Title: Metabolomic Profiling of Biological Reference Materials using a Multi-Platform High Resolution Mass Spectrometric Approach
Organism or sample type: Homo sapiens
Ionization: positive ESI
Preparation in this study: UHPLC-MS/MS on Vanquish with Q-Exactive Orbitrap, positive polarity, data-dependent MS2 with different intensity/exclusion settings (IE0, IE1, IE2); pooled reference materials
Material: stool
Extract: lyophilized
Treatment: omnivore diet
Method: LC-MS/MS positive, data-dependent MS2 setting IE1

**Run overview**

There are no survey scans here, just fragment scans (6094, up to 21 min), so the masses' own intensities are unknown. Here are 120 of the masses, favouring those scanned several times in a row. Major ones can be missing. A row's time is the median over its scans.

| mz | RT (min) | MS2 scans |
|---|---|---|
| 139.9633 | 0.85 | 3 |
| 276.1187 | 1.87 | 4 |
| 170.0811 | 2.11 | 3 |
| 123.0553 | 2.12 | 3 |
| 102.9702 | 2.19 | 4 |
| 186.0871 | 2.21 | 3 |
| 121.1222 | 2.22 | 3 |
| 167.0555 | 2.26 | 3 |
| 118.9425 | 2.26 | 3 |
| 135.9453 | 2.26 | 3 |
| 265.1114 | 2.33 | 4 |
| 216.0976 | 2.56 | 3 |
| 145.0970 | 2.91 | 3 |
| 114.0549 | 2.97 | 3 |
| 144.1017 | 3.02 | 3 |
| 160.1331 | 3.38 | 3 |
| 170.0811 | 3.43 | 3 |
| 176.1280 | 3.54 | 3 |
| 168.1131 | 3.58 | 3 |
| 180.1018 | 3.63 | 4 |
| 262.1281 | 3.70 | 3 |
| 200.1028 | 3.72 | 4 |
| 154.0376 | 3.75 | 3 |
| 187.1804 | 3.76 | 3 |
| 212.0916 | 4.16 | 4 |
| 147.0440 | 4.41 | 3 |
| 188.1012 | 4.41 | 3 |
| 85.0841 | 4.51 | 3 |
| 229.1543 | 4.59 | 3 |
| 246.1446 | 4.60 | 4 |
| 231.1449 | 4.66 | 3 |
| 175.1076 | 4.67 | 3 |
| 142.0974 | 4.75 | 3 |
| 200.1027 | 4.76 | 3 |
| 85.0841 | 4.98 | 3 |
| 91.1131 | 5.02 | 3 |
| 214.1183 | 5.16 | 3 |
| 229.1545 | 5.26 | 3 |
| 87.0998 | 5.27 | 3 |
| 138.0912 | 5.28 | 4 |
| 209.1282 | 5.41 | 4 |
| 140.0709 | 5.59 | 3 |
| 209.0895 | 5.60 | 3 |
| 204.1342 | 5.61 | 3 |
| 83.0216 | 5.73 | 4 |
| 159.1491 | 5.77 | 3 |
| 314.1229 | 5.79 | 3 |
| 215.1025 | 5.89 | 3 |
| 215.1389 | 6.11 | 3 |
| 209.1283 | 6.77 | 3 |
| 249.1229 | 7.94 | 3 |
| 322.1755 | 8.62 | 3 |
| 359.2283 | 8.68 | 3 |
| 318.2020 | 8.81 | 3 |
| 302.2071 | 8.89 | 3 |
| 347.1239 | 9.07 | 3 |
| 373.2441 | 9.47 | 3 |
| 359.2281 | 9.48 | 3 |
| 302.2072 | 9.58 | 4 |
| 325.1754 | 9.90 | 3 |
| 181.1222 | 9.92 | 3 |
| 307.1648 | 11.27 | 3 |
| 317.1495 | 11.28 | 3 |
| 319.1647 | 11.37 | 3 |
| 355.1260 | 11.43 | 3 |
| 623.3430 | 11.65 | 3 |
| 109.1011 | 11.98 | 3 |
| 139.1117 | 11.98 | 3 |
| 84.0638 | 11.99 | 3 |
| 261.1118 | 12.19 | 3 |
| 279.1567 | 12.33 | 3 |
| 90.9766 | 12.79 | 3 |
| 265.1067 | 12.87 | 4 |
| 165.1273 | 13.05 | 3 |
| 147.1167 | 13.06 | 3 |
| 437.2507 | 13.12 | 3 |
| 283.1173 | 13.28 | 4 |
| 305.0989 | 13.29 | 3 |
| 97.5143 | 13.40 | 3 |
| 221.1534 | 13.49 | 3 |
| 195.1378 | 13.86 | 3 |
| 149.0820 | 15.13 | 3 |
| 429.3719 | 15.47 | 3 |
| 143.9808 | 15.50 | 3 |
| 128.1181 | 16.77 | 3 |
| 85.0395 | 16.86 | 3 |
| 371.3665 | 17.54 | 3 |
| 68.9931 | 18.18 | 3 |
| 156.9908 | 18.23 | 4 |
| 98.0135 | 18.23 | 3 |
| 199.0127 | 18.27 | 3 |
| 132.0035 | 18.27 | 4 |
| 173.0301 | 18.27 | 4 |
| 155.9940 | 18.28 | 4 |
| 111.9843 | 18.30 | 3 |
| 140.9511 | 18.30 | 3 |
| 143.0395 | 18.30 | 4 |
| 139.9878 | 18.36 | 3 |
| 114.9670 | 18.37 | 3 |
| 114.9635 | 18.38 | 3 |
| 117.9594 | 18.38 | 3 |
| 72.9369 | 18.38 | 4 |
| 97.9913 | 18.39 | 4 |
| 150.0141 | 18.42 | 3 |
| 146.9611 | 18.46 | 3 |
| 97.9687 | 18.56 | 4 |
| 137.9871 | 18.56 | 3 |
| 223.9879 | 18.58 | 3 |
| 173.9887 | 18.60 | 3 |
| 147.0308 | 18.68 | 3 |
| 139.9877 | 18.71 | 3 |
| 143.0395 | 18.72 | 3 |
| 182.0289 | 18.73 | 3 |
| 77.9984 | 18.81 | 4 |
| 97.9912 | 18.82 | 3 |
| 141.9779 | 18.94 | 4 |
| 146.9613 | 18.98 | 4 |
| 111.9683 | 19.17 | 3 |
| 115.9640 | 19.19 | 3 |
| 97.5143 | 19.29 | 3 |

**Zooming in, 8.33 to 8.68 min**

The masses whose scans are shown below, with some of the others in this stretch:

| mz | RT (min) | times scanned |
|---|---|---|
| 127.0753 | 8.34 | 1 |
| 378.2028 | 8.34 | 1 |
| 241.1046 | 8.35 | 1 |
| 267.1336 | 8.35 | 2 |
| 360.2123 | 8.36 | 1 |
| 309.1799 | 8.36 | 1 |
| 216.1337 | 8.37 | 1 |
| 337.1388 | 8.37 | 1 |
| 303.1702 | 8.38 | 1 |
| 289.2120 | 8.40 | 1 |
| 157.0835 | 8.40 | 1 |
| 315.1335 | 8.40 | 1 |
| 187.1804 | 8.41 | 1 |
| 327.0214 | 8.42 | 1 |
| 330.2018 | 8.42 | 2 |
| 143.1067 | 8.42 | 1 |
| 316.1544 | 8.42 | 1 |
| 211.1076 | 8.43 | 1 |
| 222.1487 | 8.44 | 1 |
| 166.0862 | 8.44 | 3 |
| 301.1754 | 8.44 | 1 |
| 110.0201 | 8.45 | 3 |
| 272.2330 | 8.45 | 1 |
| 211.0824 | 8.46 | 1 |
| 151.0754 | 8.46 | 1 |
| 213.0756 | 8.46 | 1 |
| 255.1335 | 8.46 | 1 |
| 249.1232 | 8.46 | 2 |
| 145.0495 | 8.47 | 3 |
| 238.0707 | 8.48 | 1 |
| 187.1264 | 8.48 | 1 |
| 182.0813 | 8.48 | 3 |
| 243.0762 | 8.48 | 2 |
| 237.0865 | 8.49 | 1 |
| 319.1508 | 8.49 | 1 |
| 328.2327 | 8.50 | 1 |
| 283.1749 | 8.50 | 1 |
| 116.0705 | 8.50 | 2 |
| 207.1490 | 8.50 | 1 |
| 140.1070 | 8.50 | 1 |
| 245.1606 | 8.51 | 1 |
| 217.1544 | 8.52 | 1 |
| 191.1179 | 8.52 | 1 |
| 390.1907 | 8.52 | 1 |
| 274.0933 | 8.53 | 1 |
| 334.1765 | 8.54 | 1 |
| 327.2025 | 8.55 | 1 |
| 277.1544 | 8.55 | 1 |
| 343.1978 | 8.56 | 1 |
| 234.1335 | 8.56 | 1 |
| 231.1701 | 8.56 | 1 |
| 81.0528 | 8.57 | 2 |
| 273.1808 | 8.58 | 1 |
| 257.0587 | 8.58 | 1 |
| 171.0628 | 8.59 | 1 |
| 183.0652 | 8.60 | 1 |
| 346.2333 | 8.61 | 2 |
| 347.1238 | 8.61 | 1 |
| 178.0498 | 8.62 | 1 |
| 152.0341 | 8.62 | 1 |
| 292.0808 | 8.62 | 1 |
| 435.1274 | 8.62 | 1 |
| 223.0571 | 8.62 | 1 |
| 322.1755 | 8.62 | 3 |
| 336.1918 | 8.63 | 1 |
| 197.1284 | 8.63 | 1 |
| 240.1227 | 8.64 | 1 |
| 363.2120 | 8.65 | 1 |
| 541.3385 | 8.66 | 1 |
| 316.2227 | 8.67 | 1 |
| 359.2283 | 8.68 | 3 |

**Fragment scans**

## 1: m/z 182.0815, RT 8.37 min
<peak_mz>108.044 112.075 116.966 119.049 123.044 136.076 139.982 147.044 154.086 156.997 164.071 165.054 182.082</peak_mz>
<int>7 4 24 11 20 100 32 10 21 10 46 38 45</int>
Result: Formula C9H11NO3 ([M+H]+), rings plus double bonds: 5. No structure assigned.
Peak formulas, by exact mass: 108.044: C6H6NO+ (loss of C3H6O2); 112.075: C6H10NO+ (loss of C3H2O2); 119.049: C8H7O+ (loss of CH5NO2); 123.044: C7H7O2+ (loss of C2H5NO); 136.076: C8H10NO+ (loss of CH2O2); 147.044: C9H7O2+ (loss of H2O + NH3); 154.086: C8H12NO2+ (loss of CO); 164.071: C9H10NO2+ (loss of H2O); 165.054: C9H9O3+ (loss of NH3); 182.082: C9H12NO3+ (precursor)

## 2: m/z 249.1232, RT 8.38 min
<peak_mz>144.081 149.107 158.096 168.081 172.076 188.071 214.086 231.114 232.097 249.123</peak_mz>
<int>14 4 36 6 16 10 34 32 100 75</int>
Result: Ion formula C13H17N2O3+; adduct and structure open.
Peak formulas, by exact mass: 144.081: C10H10N+; 149.107: C9H13N2+; 158.096: C11H12N+ (loss of C2H5NO3); 168.081: C12H10N+; 172.076: C11H10NO+ (loss of C2H7NO2); 188.071: C11H10NO2+ (loss of C2H7NO); 214.086: C13H12NO2+ (loss of H2O + NH3); 231.114: C13H15N2O2+ (loss of H2O); 232.097: C13H14NO3+ (loss of NH3); 249.123: C13H17N2O3+ (precursor)

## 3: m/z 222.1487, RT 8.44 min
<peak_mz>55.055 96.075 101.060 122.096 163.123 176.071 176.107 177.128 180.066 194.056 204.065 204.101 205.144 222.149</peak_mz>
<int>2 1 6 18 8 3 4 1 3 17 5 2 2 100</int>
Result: Ion formula C13H20NO2+; adduct and structure open.

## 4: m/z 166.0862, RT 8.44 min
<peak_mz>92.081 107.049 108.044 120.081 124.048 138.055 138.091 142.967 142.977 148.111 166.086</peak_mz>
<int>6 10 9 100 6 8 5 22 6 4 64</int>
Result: Tentatively Phenylalanine, NC(Cc1ccccc1)C(=O)O (C9H11NO2, [M+H]+).
Chance of each structure for C9H11NO2 [M+H]+: Phenylalanine, NC(Cc1ccccc1)C(=O)O 66%; something else 34%
Peak formulas, by exact mass: 107.049: C7H7O+ (loss of C2H5NO); 108.044: C6H6NO+ (loss of C3H6O); 120.081: C8H10N+ (loss of CH2O2); 138.055: C7H8NO2+ (loss of C2H4); 138.091: C8H12NO+ (loss of CO); 166.086: C9H12NO2+ (precursor)

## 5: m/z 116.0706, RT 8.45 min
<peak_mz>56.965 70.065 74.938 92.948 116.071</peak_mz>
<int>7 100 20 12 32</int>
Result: [M+H]+ of C5H9NO2: Proline, O=C(O)C1CCCN1. Class: Carboxylic acids and derivatives.
Chance of each structure for C5H9NO2 [M+H]+: Proline, O=C(O)C1CCCN1 96%; something else 4%
Peak formulas, by exact mass: 70.065: C4H8N+ pyrrolinium (proline/pyrrolidine immonium); 116.071: C5H10NO2+ (precursor)

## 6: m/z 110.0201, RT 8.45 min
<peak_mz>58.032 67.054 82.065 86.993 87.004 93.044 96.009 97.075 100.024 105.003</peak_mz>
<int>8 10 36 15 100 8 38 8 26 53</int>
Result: Reads as inorganic or metal-containing ion. A better scan would help confirm this.

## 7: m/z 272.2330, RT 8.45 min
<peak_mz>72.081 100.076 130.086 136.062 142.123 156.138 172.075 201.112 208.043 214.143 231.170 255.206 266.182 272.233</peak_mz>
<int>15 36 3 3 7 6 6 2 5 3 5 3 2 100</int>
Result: Likely formula C14H29N3O2 ([M+H]+, ion C14H30N3O2+).
Chance of each structure for C14H29N3O2 [M+H]+: CCCCC(=O)NCCCCNCCCNC(C)=O (in silico) 16%; CCCCC(=O)NCCCNCCCCNC(C)=O (in silico) 5%; something else 79%
Peak formulas, by exact mass: 72.081: C4H10N+; 100.076: C5H10NO+; 130.086: C6H12NO2+; 142.123: C8H16NO+; 156.138: C9H18NO+; 255.206: C14H27N2O2+ (loss of NH3); 272.233: C14H30N3O2+ (precursor)

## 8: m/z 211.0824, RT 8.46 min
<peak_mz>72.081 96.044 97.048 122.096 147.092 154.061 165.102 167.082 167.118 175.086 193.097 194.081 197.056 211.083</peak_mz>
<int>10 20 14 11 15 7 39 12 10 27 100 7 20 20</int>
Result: Ion formula C8H11N4O3+; adduct and structure open. A better scan would help confirm this.

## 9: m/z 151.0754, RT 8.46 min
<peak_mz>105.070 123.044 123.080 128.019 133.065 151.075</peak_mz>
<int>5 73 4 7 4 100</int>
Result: Ion formula C9H11O2+; adduct and structure open.
Peak formulas, by exact mass: 105.070: C8H9+ (loss of CH2O2); 123.044: C7H7O2+ (loss of C2H4); 123.080: C8H11O+ (loss of CO); 133.065: C9H9O+ (loss of H2O); 151.075: C9H11O2+ (precursor)

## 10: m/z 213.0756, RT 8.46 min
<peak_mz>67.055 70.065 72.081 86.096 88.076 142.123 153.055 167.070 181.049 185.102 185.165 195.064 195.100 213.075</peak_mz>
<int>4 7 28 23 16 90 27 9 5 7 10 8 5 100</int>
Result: Neutral losses: C2H4O2 to 153.055. Low-mass fragments fit 153.055 C8H9O3+, 70.065 C4H8N+.

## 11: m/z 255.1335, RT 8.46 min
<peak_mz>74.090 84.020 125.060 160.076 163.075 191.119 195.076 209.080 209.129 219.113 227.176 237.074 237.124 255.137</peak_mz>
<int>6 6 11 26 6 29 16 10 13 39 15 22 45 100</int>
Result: Neutral losses: H2O to 237.124, 2 H2O to 219.113, CH2O2 to 209.129, CH2O2 + H2O to 191.119. Low-mass fragments fit 125.060 C7H9O2+.

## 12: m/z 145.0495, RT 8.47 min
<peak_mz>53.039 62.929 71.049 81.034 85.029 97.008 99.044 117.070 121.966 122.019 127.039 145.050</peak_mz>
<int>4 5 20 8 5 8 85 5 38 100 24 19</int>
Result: Ion formula C6H9O4+; adduct and structure open. May be an in-source fragment.

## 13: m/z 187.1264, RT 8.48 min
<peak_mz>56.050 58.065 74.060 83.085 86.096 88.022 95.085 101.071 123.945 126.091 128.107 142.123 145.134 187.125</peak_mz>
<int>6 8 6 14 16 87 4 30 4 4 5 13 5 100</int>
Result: Tentatively 3-cyclohexyl-1,1-dimethylthiourea, CN(C)C(=S)NC1CCCCC1 or a related isomer (C9H18N2S, [M+H]+).
Chance of each structure for C9H18N2S [M+H]+: 3-cyclohexyl-1,1-dimethylthiourea, CN(C)C(=S)NC1CCCCC1 37%; something else 63%
Peak formulas, by exact mass: 56.050: C3H6N+; 58.065: C3H8N+; 83.085: C6H11+; 86.096: C5H12N+; 88.022: C3H6NS+ (loss of C6H13N); 95.085: C7H11+ (loss of C2H8N2S); 187.125: C9H19N2S+ (precursor)

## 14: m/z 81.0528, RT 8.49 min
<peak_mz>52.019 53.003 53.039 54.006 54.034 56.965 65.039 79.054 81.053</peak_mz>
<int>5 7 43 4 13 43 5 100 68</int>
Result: Unknown.

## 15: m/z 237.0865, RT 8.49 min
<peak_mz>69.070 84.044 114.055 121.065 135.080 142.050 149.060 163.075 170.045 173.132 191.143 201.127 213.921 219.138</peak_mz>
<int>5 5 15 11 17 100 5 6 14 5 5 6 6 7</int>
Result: Tentative composition C11H13N2O4+.
Peak formulas, by exact mass: 69.070: C5H9+; 84.044: C4H6NO+; 114.055: C5H8NO2+; 121.065: C8H9O+; 135.080: C9H11O+; 142.050: C6H8NO3+ (loss of C5H5NO); 149.060: C9H9O2+ (loss of C2H4N2O2); 163.075: C10H11O2+ (loss of CH2N2O2); 170.045: C7H8NO4+ (loss of C4H5N)

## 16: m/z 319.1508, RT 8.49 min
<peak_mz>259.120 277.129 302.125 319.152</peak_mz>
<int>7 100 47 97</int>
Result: Tentative composition C14H19N6O3+.
Peak formulas, by exact mass: 259.120: C13H15N4O2+ (loss of CH4N2O); 277.129: C13H17N4O3+ (loss of CH2N2); 302.125: C14H16N5O3+ (loss of NH3); 319.152: C14H19N6O3+ (precursor)

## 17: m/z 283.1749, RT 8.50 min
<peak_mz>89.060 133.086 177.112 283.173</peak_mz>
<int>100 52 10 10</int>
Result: Hexaethylene glycol, C12H26O7, [M+H]+, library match (level 2). SMILES O(CCO)CCOCCOCCOCCOCCO.
Peak formulas, by exact mass: 89.060: C4H9O2+ (piece *CCOCCO); 133.086: C6H13O3+ (piece *CCOCCOCCO); 177.112: C8H17O4+ (piece *CCOCCOCCOCCO); 283.173: C12H27O7+ (precursor)

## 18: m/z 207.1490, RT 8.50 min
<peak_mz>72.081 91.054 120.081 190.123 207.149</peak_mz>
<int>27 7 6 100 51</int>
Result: Likely formula C12H18N2O ([M+H]+, ion C12H19N2O+). Class: Benzene and substituted derivatives.
Chance of each structure for C12H18N2O [M+H]+: N-(4-aminobutyl)-2-phenylacetamide, NCCCCNC(=O)Cc1ccccc1 (in silico) 22%; something else 78%
Peak formulas, by exact mass: 72.081: C4H10N+; 91.054: C7H7+; 120.081: C8H10N+ (loss of C4H9NO); 190.123: C12H16NO+ (loss of NH3); 207.149: C12H19N2O+ (precursor)

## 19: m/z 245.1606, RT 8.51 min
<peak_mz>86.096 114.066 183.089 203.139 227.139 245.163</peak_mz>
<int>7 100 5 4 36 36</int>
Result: Likely formula C10H20N4O3 ([M+H]+, ion C10H21N4O3+). Class: Carboxylic acids and derivatives.
Chance of each structure for C10H20N4O3 [M+H]+: CCC(C)C(NC(=O)CN(C)C(=N)N)C(=O)O 10%; CC(C)CC(NC(=O)CN(C)C(=N)N)C(=O)O 10%; something else 80%
Peak formulas, by exact mass: 86.096: C5H12N+; 114.066: C4H8N3O+; 183.089: C7H11N4O2+; 203.139: C9H19N2O3+ (loss of CH2N2); 245.163: C10H21N4O3+ (precursor)

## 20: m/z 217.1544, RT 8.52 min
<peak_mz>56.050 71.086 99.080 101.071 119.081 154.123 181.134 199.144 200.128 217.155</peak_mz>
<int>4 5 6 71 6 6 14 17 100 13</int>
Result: Likely formula C10H20N2O3 ([M+H]+, ion C10H21N2O3+).
Chance of each structure for C10H20N2O3 [M+H]+: CCCCCC(=O)NC(CCN)C(=O)O (in silico) 22%; something else 78%
Peak formulas, by exact mass: 56.050: C3H6N+; 71.086: C5H11+; 99.080: C6H11O+; 101.071: C4H9N2O+; 119.081: C4H11N2O2+ (loss of C6H10O); 154.123: C9H16NO+ (loss of CH5NO2); 181.134: C10H17N2O+ (loss of 2 H2O); 199.144: C10H19N2O2+ (loss of H2O); 200.128: C10H18NO3+ (loss of NH3); 217.155: C10H21N2O3+ (precursor)

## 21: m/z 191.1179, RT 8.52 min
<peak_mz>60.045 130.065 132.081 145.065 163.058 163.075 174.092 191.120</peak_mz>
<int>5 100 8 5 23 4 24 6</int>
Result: Ion formula C11H15N2O+; adduct and structure open. Class: Indoles and derivatives.
Peak formulas, by exact mass: 60.045: C2H6NO+; 130.065: C9H8N+ (loss of C2H7NO); 132.081: C9H10N+ (loss of C2H5NO); 145.065: C10H9O+ (loss of CH6N2); 174.092: C11H12NO+ (loss of NH3)

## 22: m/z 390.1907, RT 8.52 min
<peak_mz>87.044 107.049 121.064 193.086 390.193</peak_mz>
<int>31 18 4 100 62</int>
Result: Ion formula C21H28NO6+; adduct and structure open.
Peak formulas, by exact mass: 87.044: C4H7O2+; 107.049: C7H7O+; 121.064: C8H9O+; 193.086: C11H13O3+; 390.193: C21H28NO6+ (precursor)

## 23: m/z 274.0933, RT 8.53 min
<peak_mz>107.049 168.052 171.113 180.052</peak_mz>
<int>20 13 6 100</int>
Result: Formula candidates: C12H12N5O3+, score 0.88; C12H20NO2S2+, score 0.12. If right, neutral C12H11N5O3, [M+H]+. Assuming C12H12N5O3+: fragment formulas: 180.052 C6H6N5O2+, 168.052 C5H6N5O2+, 107.049 C7H7O+.

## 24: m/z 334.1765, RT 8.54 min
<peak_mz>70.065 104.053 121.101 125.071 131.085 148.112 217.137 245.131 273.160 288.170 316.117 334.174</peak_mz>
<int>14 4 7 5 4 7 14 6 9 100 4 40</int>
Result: Neutral losses: CH2O2 to 288.170. Low-mass fragments fit 148.112 C10H14N+, 121.101 C9H13+, 70.065 C4H8N+. Formula candidates: C17H24N3O4+, score 0.40.

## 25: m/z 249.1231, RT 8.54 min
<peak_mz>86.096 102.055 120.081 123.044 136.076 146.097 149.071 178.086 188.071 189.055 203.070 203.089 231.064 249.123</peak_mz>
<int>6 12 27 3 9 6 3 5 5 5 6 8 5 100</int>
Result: Likely formula C13H16N2O3 ([M+H]+, ion C13H17N2O3+).
Peak formulas, by exact mass: 86.096: C5H12N+; 102.055: C4H8NO2+; 120.081: C8H10N+; 123.044: C7H7O2+; 136.076: C8H10NO+; 146.097: C10H12N+; 149.071: C8H9N2O+; 178.086: C10H12NO2+ (loss of C3H5NO); 188.071: C11H10NO2+ (loss of C2H7NO); 189.055: C11H9O3+ (loss of C2H8N2); 203.070: C12H11O3+ (loss of CH6N2); 249.123: C13H17N2O3+ (precursor)

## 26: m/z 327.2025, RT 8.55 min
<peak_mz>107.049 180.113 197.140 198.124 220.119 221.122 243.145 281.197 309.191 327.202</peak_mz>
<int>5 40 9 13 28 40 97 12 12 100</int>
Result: Tentative composition C15H27N4O4+.
Peak formulas, by exact mass: 107.049: C7H7O+; 180.113: C9H14N3O+; 197.140: C9H17N4O+; 198.124: C9H16N3O2+; 243.145: C10H19N4O3+ (loss of C5H8O); 281.197: C14H25N4O2+ (loss of CH2O2); 309.191: C15H25N4O3+ (loss of H2O); 327.202: C15H27N4O4+ (precursor)

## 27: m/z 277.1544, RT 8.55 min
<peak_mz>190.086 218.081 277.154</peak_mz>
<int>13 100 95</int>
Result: Tentative composition C15H21N2O3+.
Chance of each structure for C15H21N2O3 [M]+: C[N+](C)(C)CCOC(=O)CC1C(=O)Nc2ccccc21 (in silico) 13%; something else 87%
Peak formulas, by exact mass: 190.086: C11H12NO2+ (loss of C4H9NO); 218.081: C12H12NO3+ (loss of C3H9N); 277.154: C15H21N2O3+ (precursor)

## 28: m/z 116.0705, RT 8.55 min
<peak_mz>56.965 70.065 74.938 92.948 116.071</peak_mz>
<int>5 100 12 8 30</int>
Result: Likely Proline, O=C(O)C1CCCN1 or a close isomer (C5H9NO2, [M+H]+). Class: Carboxylic acids and derivatives.
Chance of each structure for C5H9NO2 [M+H]+: Proline, O=C(O)C1CCCN1 48%; something else 52%
Peak formulas, by exact mass: 70.065: C4H8N+ (loss of CH2O2); 116.071: C5H10NO2+ (precursor)

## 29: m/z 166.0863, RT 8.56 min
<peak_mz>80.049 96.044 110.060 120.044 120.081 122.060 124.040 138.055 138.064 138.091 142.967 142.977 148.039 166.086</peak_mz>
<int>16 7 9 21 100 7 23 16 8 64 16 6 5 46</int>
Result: Ion formula C9H12NO2+; adduct and structure open.
Peak formulas, by exact mass: 80.049: C5H6N+ (loss of C4H6O2); 96.044: C5H6NO+ (loss of C4H6O); 110.060: C6H8NO+ (loss of C3H4O); 120.044: C7H6NO+ (loss of C2H6O); 120.081: C8H10N+ (loss of CH2O2); 122.060: C7H8NO+ (loss of C2H4O); 124.040: C6H6NO2+ (loss of C3H6); 138.055: C7H8NO2+ (loss of C2H4); 138.091: C8H12NO+ (loss of CO); 166.086: C9H12NO2+ (precursor)

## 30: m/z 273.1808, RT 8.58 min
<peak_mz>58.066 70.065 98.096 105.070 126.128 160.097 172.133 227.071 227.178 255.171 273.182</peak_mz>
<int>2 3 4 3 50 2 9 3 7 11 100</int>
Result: Ion formula C13H25N2O4+; adduct and structure open. Class: Carboxylic acids and derivatives.
Peak formulas, by exact mass: 58.066: C3H8N+; 70.065: C4H8N+; 98.096: C6H12N+; 105.070: C8H9+; 126.128: C8H16N+; 160.097: C7H14NO3+; 172.133: C9H18NO2+; 255.171: C13H23N2O3+ (loss of H2O); 273.182: C13H25N2O4+ (precursor)

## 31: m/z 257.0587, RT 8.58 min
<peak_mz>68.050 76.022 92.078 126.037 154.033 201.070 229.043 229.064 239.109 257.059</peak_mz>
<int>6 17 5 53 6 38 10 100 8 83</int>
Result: C10H13N2O4S+ fits the precursor's mass; [M+H]+ of C10H12N2O4S. Structure not assigned.
Peak formulas, by exact mass: 68.050: C4H6N+; 76.022: C2H6NS+; 126.037: C6H8NS+; 154.033: C7H8NOS+; 201.070: C8H13N2O2S+ (loss of C2O2); 229.064: C9H13N2O3S+ (loss of CO); 257.059: C10H13N2O4S+ (precursor)

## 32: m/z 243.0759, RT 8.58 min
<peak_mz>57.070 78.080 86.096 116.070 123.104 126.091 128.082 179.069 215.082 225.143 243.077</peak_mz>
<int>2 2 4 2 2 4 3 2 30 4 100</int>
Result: Tentative composition C13H11N2O3+.
Chance of each structure for C13H10N2O3 [M+H]+: 5-(6-methoxy-1-benzofuran-2-yl)-1H-pyrazole-4-carbaldehyde, COc1ccc2cc(-c3[nH]ncc3C=O)oc2c1 12%; something else 88%
Peak formulas, by exact mass: 215.082: C12H11N2O2+ (loss of CO); 243.077: C13H11N2O3+ (precursor)

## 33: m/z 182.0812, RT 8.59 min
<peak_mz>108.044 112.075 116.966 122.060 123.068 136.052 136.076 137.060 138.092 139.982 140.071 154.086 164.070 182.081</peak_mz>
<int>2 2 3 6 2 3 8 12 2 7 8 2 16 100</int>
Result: Ion formula C9H12NO3+; adduct and structure open.
Peak formulas, by exact mass: 108.044: C6H6NO+ (loss of C3H6O2); 112.075: C6H10NO+ (loss of C3H2O2); 122.060: C7H8NO+ (loss of C2H4O2); 123.068: C7H9NO+•; 136.052: C8H8O2+•; 136.076: C8H10NO+ (loss of CH2O2); 137.060: C8H9O2+ (loss of CH3NO); 138.092: C8H12NO+ (loss of CO2); 140.071: C7H10NO2+ (loss of C2H2O); 154.086: C8H12NO2+ (loss of CO); 164.070: C9H10NO2+ (loss of H2O); 182.081: C9H12NO3+ (precursor)

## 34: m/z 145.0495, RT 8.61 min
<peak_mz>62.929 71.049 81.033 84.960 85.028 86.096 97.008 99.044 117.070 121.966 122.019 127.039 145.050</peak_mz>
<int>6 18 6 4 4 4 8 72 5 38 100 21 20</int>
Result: Ion formula C6H9O4+; adduct and structure open.

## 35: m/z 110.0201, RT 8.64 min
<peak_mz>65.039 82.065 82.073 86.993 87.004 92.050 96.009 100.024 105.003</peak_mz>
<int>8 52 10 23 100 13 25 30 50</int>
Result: Reads as inorganic or metal-containing ion. A better scan would help confirm this.

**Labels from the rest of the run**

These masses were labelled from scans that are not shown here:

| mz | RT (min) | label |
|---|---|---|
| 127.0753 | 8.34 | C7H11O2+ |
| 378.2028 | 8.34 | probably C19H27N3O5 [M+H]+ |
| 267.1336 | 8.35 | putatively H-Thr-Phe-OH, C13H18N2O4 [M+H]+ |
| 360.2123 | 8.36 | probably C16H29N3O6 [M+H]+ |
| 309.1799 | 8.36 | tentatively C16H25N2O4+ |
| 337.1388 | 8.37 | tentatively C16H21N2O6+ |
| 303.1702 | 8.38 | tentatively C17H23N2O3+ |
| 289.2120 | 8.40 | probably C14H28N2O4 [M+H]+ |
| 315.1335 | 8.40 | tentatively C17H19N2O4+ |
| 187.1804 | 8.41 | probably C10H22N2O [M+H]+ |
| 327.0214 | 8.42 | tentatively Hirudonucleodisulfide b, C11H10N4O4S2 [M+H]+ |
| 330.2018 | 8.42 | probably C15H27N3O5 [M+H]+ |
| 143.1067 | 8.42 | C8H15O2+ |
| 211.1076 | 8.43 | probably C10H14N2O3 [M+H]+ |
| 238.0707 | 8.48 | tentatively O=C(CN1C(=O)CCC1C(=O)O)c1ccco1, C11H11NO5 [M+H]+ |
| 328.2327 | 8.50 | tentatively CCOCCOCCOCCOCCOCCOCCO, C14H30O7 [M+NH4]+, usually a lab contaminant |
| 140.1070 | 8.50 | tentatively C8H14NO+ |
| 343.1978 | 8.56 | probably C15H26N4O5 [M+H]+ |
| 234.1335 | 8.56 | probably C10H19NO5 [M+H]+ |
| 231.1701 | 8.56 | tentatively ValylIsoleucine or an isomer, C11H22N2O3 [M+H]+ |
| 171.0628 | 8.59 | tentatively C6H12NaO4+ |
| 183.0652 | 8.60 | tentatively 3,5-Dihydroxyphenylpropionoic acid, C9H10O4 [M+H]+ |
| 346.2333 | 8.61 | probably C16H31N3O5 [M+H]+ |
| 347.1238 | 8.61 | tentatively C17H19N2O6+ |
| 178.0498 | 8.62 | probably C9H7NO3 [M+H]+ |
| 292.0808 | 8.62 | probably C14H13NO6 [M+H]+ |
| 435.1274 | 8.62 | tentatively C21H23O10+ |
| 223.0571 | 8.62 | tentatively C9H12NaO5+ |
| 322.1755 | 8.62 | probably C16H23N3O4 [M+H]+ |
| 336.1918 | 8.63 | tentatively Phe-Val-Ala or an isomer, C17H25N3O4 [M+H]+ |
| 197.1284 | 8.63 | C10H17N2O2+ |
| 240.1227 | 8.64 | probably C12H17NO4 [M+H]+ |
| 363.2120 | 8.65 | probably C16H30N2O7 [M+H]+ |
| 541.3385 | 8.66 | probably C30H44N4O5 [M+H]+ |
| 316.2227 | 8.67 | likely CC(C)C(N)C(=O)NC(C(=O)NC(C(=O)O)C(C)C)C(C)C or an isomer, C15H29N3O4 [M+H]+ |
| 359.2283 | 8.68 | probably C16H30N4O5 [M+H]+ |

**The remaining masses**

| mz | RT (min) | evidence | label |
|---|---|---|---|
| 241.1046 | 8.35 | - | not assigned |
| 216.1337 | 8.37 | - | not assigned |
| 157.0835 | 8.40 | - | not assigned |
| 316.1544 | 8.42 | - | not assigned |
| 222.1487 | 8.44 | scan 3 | probably C13H20NO2+ |
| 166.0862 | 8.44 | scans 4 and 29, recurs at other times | tentatively Phenylalanine, C9H11NO2 [M+H]+ (perhaps background, or a peak's tail) |
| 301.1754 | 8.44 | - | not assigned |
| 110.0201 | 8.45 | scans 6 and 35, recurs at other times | probably an inorganic or metal-containing ion (perhaps background, or a peak's tail) |
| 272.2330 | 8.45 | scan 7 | probably C14H29N3O2 [M+H]+ |
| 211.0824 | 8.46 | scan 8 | probably C8H11N4O3+ |
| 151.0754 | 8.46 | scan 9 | C9H11O2+ |
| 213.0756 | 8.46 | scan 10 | not assigned |
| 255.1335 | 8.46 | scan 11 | not assigned |
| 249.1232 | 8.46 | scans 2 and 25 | probably C13H16N2O3 [M+H]+ |
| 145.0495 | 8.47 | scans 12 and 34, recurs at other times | probably C6H9O4+ (perhaps background, or a peak's tail) |
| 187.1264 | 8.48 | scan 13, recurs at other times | tentatively 3-cyclohexyl-1,1-dimethylthiourea or an isomer, C9H18N2S [M+H]+ (perhaps background, or a peak's tail) |
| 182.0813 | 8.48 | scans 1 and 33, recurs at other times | probably C9H11NO3 [M+H]+ (perhaps background, or a peak's tail) |
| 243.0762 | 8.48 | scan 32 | tentatively C13H11N2O3+ |
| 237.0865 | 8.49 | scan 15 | tentatively C11H13N2O4+ |
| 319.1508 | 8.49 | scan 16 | tentatively C14H19N6O3+ |
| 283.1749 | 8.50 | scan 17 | putatively Hexaethylene glycol, C12H26O7 [M+H]+, usually a lab contaminant |
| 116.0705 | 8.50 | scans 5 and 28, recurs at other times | Proline, C5H9NO2 [M+H]+ (perhaps background, or a peak's tail) |
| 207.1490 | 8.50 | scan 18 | probably C12H18N2O [M+H]+ |
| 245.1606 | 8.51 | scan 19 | probably C10H20N4O3 [M+H]+ |
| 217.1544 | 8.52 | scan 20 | probably C10H20N2O3 [M+H]+ |
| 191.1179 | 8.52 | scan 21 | C11H15N2O+ |
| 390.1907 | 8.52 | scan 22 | C21H28NO6+ |
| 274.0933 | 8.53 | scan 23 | not assigned |
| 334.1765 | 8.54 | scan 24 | not assigned |
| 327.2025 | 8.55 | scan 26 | tentatively C15H27N4O4+ |
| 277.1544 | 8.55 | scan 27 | tentatively C15H21N2O3+ |
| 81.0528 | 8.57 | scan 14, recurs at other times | not assigned (perhaps background, or a peak's tail) |
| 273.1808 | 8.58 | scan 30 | C13H25N2O4+ |
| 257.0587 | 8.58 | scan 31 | probably C10H12N2O4S [M+H]+ |
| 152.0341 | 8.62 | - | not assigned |